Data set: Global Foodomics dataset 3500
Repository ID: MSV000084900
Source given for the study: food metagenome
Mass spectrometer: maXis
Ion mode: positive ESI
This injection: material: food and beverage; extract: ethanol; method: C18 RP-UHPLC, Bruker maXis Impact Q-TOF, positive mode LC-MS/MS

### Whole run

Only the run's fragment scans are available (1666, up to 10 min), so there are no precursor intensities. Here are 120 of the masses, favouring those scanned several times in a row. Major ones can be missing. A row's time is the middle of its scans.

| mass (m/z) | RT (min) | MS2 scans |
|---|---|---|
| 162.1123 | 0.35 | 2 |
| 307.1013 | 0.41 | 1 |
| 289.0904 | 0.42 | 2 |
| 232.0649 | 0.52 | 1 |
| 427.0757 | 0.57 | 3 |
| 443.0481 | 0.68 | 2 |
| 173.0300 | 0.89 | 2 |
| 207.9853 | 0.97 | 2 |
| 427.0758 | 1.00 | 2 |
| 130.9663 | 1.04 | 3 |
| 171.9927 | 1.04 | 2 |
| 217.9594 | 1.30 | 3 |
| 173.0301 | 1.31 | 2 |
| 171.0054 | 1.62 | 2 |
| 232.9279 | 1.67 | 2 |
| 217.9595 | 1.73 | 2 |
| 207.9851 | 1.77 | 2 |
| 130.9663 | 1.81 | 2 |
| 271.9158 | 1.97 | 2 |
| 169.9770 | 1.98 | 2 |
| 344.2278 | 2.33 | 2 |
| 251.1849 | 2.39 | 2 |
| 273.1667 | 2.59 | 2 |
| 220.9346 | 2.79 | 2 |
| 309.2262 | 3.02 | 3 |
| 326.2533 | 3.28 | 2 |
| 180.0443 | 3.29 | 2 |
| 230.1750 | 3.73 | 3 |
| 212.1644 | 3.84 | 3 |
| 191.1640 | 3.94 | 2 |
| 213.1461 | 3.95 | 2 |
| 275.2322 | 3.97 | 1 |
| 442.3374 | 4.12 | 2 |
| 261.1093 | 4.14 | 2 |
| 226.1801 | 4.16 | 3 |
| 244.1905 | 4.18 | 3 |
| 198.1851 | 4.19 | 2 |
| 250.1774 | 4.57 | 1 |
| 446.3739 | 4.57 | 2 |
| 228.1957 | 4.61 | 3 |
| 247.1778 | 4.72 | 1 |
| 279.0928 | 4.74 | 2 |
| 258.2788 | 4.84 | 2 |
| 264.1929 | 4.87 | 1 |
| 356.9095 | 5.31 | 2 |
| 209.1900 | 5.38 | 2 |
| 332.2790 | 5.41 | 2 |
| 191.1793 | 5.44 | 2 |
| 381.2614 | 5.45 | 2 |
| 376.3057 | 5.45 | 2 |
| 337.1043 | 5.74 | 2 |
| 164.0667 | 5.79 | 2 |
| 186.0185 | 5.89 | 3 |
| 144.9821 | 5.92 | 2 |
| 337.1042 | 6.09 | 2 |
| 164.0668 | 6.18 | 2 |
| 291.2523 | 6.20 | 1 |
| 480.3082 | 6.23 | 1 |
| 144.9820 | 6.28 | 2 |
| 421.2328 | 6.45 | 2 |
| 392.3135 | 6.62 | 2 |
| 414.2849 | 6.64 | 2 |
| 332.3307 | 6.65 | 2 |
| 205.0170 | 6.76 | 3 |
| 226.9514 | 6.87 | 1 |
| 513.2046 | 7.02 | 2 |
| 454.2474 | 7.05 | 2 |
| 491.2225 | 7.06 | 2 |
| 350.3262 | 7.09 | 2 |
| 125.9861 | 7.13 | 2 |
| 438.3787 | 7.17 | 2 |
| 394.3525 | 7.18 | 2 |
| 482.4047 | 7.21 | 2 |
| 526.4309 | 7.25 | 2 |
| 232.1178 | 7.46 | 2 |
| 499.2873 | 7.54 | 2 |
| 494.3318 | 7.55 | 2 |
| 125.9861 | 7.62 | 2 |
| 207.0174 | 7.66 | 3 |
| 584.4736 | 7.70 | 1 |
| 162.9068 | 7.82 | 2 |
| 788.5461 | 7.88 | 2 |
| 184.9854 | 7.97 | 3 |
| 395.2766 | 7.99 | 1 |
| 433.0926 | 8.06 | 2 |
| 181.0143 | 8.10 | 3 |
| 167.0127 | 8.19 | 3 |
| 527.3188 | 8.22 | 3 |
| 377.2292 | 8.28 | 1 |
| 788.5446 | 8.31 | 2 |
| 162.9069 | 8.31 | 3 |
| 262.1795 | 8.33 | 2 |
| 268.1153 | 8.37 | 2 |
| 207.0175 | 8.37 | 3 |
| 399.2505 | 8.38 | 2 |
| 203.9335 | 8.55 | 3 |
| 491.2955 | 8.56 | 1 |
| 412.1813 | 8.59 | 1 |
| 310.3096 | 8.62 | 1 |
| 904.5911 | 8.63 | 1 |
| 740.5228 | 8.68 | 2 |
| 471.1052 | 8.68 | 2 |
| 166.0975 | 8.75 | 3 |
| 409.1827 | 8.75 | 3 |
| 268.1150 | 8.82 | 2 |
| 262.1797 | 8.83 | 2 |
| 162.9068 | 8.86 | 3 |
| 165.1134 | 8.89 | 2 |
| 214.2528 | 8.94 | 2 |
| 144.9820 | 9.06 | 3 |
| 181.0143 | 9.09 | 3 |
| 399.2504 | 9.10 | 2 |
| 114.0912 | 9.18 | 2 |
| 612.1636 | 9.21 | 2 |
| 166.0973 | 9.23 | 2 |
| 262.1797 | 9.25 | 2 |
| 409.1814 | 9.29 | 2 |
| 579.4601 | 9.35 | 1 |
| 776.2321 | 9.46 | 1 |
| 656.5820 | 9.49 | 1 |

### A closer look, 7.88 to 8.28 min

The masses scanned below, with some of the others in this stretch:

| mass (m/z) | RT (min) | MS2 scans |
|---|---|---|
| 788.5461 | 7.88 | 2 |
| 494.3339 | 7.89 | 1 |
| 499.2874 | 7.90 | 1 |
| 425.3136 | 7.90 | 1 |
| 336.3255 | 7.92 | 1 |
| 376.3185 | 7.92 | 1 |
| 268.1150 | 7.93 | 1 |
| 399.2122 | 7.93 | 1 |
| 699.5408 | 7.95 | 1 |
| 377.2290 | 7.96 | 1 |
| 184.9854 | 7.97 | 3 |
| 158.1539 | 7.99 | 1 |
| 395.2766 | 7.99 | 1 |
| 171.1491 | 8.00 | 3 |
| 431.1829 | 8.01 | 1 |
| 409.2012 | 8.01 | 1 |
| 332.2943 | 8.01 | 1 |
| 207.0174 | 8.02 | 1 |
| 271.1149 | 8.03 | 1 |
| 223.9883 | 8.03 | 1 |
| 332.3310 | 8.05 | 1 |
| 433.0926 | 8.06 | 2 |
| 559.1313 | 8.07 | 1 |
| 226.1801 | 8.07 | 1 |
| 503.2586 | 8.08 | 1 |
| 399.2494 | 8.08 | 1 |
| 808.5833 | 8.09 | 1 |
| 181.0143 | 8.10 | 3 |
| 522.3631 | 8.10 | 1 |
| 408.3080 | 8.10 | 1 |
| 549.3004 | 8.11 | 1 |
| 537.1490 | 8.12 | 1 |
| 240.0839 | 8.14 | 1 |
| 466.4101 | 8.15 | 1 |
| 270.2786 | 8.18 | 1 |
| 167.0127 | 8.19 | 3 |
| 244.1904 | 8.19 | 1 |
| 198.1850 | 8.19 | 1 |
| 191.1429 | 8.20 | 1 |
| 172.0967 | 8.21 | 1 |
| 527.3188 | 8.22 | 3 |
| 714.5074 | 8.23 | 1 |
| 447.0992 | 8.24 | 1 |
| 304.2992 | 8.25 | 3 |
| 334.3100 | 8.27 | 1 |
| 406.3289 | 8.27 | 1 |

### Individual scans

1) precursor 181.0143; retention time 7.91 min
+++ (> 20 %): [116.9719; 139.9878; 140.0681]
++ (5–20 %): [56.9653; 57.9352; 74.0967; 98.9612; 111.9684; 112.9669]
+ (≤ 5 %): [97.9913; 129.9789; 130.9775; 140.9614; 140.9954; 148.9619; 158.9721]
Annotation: Reads as inorganic or metal-containing ion.

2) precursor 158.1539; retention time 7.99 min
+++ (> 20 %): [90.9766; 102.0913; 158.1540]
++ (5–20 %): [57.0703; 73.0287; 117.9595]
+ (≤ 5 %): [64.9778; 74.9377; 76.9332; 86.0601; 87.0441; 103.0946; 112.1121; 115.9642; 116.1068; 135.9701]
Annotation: Neutral losses: C4H8 to 102.0913. Best ion formula, uncertain: C9H20NO+.

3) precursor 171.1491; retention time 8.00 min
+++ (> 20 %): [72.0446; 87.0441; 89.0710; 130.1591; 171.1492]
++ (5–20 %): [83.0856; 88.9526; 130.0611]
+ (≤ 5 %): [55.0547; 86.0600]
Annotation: Peaks explained: 89.0710 C3H9N2O+, 72.0446 C3H6NO+. C9H19N2O+; most likely C9H18N2O as [M+H]+. No structure assigned.

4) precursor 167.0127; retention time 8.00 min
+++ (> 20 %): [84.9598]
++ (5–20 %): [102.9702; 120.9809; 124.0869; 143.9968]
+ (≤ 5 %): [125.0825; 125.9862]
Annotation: Likely calcium adduct ion: CaC5H7N2O2+.

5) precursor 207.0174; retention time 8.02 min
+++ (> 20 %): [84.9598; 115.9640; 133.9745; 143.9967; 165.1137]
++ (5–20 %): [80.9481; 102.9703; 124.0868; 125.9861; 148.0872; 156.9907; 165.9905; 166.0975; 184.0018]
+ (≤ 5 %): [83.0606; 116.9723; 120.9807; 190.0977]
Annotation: Reads as inorganic or metal-containing ion. A better scan would help confirm this.

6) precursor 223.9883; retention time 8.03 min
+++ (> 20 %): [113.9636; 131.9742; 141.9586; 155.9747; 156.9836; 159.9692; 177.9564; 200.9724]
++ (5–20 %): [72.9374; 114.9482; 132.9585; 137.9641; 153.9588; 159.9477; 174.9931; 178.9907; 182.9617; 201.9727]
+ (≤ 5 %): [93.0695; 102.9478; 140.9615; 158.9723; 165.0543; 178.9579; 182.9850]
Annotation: Reads as inorganic or metal-containing ion.

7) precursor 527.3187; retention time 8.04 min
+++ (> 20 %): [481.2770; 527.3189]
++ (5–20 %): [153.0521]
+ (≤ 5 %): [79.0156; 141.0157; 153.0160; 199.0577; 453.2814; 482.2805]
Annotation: C26H48NaO9+; most likely C26H48O9 as [M+Na]+. No structure assigned.

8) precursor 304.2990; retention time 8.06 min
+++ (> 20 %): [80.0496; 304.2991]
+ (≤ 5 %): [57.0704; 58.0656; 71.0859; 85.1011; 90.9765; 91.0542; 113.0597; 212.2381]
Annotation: Tentatively Benzododecinium, CCCCCCCCCCCC[N+](C)(C)Cc1ccccc1 or a related isomer (C21H38N, [M]+).

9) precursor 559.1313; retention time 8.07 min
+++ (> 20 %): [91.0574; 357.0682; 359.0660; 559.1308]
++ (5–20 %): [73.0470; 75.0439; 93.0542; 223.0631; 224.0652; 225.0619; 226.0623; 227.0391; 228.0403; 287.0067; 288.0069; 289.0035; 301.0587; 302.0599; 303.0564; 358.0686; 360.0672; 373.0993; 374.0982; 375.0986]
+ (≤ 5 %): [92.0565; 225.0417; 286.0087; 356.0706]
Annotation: Low-mass fragments fit 93.0542 C3H9O3+, 75.0439 C3H7O2+. Formula: undetermined. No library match.

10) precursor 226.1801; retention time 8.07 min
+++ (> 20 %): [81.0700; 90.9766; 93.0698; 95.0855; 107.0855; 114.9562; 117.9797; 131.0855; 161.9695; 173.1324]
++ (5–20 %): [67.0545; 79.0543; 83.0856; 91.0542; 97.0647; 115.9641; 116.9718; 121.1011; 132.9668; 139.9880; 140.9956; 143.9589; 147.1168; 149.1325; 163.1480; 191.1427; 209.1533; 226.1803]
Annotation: Neutral losses: NH3 to 209.1533, H2O + NH3 to 191.1427. Best ion formula, uncertain: C13H24NO2+. This ion alone may not settle the call.

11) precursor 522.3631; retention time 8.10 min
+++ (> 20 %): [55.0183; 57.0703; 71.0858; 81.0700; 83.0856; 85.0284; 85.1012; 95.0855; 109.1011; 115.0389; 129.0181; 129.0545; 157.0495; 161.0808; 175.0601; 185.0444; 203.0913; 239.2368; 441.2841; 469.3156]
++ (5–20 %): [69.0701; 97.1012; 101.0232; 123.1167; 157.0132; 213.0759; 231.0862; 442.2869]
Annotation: Fragment formulas: 469.3156 C26H45O7+, 441.2841 C24H41O7+, 185.0444 C8H9O5+. C26H52NO9+; most likely C26H48O9 as [M+NH4]+. No structure assigned.

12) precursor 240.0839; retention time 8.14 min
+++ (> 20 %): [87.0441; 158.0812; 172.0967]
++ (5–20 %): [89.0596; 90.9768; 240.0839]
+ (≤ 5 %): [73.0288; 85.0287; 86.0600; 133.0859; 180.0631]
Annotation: Best ion formula, uncertain: C9H15NNaO5+. This ion alone may not settle the call.

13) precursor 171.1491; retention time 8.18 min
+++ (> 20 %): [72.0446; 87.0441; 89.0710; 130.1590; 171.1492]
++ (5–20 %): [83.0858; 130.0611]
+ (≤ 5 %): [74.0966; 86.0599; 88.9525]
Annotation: C9H19N2O+; most likely C9H18N2O as [M+H]+. No structure assigned. Some main peaks are unassigned, so the spectrum may be mixed.

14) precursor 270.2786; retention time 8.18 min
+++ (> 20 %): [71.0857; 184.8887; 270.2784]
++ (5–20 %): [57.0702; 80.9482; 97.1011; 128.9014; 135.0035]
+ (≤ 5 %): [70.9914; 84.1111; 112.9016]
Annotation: Peaks explained: 97.1011 C7H13+, 71.0857 C5H11+, 57.0702 C4H9+. Best ion formula, uncertain: C17H36NO+.

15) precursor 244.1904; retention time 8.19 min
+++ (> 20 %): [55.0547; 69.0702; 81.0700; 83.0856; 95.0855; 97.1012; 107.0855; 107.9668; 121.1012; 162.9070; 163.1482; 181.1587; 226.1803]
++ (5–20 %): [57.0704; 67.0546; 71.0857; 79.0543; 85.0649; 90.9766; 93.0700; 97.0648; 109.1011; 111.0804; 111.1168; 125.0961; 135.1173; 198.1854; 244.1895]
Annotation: Fragments: 181.1587 C12H21O+, 163.1482 C12H19+, 83.0856 C6H11+. C13H26NO3+; most likely C13H25NO3 as [M+H]+. No structure assigned.
Candidates for C13H25NO3 [M+H]+, with the chance of each: 13-amino-13-oxotridecanoic acid, NC(=O)CCCCCCCCCCCC(=O)O (in silico): 0.13; something else: 0.87

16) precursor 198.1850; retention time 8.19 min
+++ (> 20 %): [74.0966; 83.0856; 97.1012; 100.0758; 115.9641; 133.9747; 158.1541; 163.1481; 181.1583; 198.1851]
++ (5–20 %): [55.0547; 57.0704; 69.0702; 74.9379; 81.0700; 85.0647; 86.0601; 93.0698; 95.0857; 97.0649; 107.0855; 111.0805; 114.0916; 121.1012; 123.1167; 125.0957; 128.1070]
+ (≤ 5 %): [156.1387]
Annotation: Neutral losses: NH3 to 181.1583, H2O + NH3 to 163.1481. Composition C12H24NO+; not identified further.

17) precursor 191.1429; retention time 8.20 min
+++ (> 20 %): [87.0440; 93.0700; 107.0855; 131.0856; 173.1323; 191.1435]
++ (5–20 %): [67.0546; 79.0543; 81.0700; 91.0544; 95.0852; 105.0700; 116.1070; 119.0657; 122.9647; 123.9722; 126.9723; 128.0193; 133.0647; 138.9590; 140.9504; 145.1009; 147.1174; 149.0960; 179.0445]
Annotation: Assigned product ions: 173.1323 C13H17+, 131.0856 C10H11+, 93.0700 C7H9+. Composition C13H19O+; not identified further.

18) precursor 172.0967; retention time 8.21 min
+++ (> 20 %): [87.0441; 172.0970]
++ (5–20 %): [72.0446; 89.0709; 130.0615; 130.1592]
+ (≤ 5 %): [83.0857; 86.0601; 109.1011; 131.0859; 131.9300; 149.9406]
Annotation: Composition C8H14NO3+; not identified further.

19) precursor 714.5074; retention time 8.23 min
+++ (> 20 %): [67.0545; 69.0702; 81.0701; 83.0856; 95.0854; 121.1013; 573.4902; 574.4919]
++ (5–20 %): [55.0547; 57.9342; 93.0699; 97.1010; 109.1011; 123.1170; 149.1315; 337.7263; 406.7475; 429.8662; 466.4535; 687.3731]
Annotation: Assigned ions: 573.4902 C37H65O4+, 95.0854 C7H11+, 81.0701 C6H9+, 67.0545 C5H7+. PE 34:3, C39H72NO8P, [M+H]+; phosphatidylethanolamine by its class-specific fragments.

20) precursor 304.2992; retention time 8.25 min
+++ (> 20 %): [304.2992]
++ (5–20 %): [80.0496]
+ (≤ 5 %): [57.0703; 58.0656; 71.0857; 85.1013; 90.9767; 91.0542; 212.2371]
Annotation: Fragment formulas: 91.0542 C7H7+, 80.0496 C5H6N+, 57.0703 C4H9+. Composition C21H38N+; not identified further.

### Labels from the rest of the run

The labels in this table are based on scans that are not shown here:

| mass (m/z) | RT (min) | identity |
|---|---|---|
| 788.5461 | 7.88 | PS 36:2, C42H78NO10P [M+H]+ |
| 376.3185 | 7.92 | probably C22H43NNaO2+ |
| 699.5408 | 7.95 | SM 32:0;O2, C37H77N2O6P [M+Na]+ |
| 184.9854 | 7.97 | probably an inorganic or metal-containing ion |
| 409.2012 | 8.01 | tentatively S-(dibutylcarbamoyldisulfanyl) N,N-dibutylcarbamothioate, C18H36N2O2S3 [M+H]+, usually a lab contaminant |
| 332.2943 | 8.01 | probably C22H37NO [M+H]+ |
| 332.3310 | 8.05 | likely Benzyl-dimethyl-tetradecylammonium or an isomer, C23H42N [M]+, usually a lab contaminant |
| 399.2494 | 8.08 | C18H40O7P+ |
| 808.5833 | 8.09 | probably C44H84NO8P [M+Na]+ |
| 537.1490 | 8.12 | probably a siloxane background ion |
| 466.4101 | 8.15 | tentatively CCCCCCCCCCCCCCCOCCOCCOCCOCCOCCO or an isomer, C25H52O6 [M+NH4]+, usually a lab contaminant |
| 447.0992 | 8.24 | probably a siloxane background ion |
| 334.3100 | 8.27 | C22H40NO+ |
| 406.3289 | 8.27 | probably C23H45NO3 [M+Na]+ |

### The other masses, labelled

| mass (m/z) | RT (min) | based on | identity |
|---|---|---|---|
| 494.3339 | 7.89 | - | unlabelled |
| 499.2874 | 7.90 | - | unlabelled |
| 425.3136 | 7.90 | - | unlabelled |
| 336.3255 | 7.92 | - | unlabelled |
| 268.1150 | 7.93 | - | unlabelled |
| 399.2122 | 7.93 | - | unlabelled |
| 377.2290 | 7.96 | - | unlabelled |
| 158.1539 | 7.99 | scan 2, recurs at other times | tentatively C9H20NO+ (perhaps background, or a peak's tail) |
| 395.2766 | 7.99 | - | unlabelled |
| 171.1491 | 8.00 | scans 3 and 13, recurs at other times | probably C9H18N2O [M+H]+ (perhaps background, or a peak's tail) |
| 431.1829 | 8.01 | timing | probably [M+Na]+ of the molecule that gives 409.2012 (C18H36N2O2S3), usually a lab contaminant |
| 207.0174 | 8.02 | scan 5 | probably an inorganic or metal-containing ion |
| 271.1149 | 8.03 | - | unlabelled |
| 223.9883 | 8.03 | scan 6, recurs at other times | probably an inorganic or metal-containing ion (perhaps background, or a peak's tail) |
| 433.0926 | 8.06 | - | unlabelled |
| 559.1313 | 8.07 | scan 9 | unlabelled |
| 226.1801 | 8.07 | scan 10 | tentatively C13H24NO2+ |
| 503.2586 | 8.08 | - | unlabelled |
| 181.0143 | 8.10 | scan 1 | probably an inorganic or metal-containing ion |
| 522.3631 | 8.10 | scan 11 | probably C26H48O9 [M+NH4]+ |
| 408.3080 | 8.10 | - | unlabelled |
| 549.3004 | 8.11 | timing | probably [M+2Na-H]+ of the molecule that gives 522.3631 (C26H48O9) |
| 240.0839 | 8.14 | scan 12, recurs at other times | tentatively C9H15NNaO5+ (perhaps background, or a peak's tail) |
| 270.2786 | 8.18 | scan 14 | tentatively C17H36NO+ |
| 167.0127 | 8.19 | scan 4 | probably a calcium adduct ion |
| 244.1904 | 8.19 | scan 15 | probably C13H25NO3 [M+H]+ |
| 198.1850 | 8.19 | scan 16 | C12H24NO+ |
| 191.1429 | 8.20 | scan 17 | C13H19O+ |
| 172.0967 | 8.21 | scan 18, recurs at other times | C8H14NO3+ (perhaps background, or a peak's tail) |
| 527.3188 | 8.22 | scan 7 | probably C26H48O9 [M+Na]+ |
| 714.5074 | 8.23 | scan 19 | PE 34:3, C39H72NO8P [M+H]+ |
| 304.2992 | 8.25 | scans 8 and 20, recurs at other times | tentatively Benzododecinium or an isomer, C21H38N [M]+, usually a lab contaminant (perhaps background, or a peak's tail) |

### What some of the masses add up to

- At 8.01 min, 2 masses probably come from one molecule, tentatively S-(dibutylcarbamoyldisulfanyl) N,N-dibutylcarbamothioate (C18H36N2O2S3), usually a lab contaminant: 409.2012 [M+H]+ and 431.1829 [M+Na]+.
- At 8.10 min, 2 masses probably come from one molecule, C26H48O9: 522.3631 [M+NH4]+ and 549.3004 [M+2Na-H]+.